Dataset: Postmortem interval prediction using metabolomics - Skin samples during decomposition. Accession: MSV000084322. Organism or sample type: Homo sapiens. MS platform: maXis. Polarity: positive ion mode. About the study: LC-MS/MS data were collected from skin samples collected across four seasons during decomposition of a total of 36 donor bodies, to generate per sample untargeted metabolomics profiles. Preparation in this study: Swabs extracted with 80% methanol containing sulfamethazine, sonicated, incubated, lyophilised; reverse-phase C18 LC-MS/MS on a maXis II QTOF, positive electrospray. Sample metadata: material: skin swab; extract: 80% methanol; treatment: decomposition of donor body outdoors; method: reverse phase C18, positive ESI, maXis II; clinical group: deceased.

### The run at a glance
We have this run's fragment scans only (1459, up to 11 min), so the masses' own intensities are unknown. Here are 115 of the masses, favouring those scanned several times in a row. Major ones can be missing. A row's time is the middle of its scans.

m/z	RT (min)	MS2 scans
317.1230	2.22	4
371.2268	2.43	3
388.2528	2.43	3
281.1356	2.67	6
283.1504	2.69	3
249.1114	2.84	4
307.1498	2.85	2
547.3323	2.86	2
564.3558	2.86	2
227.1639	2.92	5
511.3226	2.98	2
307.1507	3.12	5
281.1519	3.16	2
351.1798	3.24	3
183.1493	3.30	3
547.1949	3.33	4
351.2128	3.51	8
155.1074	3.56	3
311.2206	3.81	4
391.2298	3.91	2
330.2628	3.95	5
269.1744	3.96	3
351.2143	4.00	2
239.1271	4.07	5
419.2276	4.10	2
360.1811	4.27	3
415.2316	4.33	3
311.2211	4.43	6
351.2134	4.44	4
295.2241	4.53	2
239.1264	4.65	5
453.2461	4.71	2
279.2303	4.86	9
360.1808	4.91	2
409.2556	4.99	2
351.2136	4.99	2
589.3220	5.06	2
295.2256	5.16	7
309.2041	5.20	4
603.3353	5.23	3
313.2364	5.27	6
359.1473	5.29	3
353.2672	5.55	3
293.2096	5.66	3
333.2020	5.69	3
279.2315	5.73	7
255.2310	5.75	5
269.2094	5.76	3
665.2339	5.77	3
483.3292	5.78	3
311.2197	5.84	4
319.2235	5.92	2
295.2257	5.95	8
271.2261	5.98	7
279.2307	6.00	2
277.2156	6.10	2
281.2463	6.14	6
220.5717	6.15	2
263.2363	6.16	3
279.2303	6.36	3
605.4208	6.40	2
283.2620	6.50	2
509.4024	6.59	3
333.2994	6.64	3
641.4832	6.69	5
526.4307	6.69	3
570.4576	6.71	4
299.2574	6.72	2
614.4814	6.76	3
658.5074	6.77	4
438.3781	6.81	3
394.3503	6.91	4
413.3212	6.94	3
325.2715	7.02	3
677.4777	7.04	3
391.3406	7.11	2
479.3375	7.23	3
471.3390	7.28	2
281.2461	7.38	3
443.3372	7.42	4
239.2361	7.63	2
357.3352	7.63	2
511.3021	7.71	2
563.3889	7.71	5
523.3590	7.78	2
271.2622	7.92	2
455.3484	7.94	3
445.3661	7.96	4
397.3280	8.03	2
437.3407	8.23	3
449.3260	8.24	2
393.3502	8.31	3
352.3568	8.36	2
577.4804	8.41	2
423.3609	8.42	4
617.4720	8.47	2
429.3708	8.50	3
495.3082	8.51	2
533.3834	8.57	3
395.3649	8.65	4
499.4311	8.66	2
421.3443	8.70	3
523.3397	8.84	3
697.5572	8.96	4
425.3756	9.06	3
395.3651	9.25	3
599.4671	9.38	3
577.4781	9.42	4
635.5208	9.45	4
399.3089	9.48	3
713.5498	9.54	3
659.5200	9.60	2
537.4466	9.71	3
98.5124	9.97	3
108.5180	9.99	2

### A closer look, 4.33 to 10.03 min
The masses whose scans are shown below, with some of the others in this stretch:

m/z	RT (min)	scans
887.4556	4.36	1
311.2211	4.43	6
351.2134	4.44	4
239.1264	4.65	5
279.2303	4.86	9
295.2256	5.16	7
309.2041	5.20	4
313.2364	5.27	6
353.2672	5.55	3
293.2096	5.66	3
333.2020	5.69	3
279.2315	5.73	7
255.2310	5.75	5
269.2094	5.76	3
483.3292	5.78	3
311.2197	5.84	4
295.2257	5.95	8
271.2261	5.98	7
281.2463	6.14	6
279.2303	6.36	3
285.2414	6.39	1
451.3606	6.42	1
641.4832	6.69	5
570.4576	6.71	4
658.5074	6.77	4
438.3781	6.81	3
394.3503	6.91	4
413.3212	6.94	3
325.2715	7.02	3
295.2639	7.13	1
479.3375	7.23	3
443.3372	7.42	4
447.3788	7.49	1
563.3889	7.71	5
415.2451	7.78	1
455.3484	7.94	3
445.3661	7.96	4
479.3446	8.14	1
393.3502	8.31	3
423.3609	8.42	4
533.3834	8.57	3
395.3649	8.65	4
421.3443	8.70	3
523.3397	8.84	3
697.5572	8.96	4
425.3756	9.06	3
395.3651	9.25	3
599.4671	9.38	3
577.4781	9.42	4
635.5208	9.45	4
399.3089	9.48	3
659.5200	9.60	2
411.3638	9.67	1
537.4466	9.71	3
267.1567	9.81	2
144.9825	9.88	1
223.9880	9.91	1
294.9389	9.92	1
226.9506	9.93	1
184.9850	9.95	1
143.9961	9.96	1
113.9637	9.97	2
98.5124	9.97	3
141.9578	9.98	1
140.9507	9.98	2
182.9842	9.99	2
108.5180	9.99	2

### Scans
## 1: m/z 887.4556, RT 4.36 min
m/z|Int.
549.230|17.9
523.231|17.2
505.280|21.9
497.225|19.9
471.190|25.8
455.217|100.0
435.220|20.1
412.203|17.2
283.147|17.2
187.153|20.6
Ion formula probably C42H72NaO18+.
Peak formulas, by exact mass:
  m/z 549.230 C26H38NaO11+
  m/z 523.231 C21H40NaO13+

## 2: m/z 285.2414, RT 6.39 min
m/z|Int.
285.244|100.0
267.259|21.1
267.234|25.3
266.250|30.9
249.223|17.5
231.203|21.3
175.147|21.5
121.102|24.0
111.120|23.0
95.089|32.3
Ion formula probably C17H33O3+. Some main peaks are unassigned, so the spectrum may be mixed.

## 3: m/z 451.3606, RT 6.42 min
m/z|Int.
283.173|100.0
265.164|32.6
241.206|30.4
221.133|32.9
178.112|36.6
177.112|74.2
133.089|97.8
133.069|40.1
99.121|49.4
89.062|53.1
Ion formula probably C24H51O7+. Some main peaks are unassigned, so the spectrum may be mixed.

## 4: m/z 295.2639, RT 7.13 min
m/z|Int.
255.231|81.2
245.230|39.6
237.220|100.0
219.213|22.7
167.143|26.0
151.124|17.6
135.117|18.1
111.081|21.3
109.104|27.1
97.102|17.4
Low-mass fragments fit 97.102 C7H13+. Formula: undetermined. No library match.

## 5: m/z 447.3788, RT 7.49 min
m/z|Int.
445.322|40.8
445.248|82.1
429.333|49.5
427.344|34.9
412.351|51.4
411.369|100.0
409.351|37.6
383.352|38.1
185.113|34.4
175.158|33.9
Ion formula probably C29H51O3+. A better scan would help confirm this. Some main peaks are unassigned, so the spectrum may be mixed.

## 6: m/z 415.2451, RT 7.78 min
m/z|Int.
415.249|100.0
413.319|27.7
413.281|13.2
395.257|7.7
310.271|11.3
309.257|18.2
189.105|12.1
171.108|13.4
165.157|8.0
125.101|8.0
Formula: undetermined. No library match.

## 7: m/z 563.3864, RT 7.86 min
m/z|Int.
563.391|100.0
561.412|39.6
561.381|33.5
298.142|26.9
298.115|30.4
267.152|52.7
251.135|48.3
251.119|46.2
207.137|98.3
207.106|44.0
Formula: undetermined. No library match.

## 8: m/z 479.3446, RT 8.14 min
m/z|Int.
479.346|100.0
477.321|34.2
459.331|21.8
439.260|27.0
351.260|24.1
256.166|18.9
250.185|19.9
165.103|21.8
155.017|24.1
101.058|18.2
Ion formula probably C30H48NaO3+. This ion alone may not settle the call. Some main peaks are unassigned, so the spectrum may be mixed.

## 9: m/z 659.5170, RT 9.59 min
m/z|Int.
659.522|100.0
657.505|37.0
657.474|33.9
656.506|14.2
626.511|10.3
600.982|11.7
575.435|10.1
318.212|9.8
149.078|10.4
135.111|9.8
Ion formula probably C39H72NaO6+. A better scan would help confirm this.

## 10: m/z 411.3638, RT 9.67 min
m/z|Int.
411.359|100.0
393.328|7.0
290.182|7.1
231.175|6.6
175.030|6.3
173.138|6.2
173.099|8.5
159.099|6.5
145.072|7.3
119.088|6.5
Ion formula probably C29H47O+. A better scan would help confirm this.

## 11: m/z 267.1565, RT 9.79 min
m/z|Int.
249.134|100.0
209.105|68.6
Ion formula probably C15H23O4+. A better scan would help confirm this.

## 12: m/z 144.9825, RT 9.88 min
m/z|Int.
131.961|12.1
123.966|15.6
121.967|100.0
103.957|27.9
Ion formula probably C5H2N2NaS+. A better scan would help confirm this. Some main peaks are unassigned, so the spectrum may be mixed.

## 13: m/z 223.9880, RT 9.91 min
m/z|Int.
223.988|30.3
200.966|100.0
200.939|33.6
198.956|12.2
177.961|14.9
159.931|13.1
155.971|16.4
Reads as inorganic or metal-containing ion. A better scan would help confirm this.

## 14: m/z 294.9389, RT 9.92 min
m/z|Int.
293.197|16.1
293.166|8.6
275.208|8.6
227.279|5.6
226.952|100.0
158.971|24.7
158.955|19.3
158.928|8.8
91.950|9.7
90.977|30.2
Reads as salt cluster ion. A better scan would help confirm this.

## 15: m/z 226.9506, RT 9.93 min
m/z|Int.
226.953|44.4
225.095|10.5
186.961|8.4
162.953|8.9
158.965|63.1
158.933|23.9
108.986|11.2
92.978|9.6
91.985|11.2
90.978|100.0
Reads as salt cluster ion. A better scan would help confirm this.

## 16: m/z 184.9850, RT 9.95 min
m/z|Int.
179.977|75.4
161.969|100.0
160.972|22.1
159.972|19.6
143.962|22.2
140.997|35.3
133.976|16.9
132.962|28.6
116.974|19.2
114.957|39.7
Reads as inorganic or metal-containing ion.

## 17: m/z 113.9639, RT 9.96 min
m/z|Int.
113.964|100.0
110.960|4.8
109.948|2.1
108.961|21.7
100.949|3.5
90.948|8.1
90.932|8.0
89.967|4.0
Reads as inorganic or metal-containing ion.

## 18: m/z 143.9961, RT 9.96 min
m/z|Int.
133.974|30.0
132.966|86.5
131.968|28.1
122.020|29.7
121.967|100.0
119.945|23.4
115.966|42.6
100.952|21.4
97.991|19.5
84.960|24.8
Precursor loses C2H4 to 115.966, CH2O2 to 97.991. Formula: undetermined. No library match.

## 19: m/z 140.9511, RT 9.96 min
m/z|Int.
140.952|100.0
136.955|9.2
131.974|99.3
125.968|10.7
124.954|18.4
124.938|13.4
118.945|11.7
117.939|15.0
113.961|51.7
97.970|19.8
Reads as inorganic or metal-containing ion. A better scan would help confirm this.

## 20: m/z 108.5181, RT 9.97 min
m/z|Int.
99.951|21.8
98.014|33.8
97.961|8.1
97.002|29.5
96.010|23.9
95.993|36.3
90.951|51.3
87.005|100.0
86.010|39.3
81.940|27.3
Reads as inorganic or metal-containing ion. A better scan would help confirm this.

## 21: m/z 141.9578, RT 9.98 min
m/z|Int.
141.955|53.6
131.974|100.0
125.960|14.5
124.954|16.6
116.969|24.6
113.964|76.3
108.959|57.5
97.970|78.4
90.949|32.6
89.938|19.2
Reads as inorganic or metal-containing ion. A better scan would help confirm this.

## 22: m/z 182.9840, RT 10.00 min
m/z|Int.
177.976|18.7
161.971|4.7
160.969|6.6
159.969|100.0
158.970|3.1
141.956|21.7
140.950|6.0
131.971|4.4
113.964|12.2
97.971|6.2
Reads as inorganic or metal-containing ion.

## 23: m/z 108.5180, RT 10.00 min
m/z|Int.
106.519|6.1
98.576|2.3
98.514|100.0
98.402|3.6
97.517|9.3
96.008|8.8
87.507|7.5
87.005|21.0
Reads as inorganic or metal-containing ion. A better scan would help confirm this.

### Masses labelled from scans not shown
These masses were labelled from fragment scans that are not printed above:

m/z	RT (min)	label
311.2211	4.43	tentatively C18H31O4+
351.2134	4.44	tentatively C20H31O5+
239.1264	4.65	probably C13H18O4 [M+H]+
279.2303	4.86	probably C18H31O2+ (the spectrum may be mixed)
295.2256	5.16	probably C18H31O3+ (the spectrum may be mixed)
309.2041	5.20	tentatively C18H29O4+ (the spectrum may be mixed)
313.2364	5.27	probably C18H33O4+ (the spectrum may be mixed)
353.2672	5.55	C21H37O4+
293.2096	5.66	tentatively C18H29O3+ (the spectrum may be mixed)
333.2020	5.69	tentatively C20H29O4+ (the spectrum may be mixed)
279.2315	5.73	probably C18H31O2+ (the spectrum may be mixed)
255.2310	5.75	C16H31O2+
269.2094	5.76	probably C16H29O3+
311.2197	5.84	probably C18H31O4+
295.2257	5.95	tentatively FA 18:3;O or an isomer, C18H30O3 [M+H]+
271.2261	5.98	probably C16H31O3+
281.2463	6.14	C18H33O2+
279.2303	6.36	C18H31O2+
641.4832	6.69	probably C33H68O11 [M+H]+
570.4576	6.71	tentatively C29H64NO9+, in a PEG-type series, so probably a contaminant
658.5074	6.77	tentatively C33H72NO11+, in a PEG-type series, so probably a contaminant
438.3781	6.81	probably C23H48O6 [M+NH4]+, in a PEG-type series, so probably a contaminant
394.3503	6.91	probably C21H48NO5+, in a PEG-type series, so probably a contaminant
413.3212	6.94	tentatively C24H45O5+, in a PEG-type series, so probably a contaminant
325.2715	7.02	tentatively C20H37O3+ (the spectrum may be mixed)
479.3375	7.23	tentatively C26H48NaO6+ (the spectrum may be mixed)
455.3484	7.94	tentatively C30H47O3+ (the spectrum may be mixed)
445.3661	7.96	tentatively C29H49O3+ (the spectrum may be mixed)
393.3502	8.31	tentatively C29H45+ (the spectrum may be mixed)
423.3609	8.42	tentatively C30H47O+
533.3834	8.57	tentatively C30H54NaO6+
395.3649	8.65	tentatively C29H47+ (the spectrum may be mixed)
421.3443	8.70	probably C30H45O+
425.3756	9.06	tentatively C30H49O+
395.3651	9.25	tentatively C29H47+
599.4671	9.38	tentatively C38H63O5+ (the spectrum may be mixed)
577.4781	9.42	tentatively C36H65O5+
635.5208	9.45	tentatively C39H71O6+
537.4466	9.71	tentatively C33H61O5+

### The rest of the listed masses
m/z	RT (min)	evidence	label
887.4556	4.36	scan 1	tentatively C42H72NaO18+
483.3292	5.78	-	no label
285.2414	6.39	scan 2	tentatively C17H33O3+ (the spectrum may be mixed)
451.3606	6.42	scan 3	tentatively C24H51O7+ (the spectrum may be mixed)
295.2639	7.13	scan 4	no label
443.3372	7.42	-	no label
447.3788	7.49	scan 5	tentatively C29H51O3+ (the spectrum may be mixed)
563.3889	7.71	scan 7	no label
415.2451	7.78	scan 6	no label
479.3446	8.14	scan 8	tentatively C30H48NaO3+ (the spectrum may be mixed)
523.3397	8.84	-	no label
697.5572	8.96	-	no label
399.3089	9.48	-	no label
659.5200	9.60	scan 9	tentatively C39H72NaO6+
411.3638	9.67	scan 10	tentatively C29H47O+
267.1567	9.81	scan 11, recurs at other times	tentatively C15H23O4+ (perhaps background, or a peak's tail)
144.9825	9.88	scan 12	tentatively C5H2N2NaS+ (the spectrum may be mixed)
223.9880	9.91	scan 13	probably an inorganic or metal-containing ion
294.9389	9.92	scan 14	probably a salt cluster ion
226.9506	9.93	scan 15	probably a salt cluster ion
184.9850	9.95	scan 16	probably an inorganic or metal-containing ion
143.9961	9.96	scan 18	no label
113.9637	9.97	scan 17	probably an inorganic or metal-containing ion
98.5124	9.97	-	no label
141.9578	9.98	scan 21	probably an inorganic or metal-containing ion
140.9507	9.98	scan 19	probably an inorganic or metal-containing ion
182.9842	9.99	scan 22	probably an inorganic or metal-containing ion
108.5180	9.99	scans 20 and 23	probably an inorganic or metal-containing ion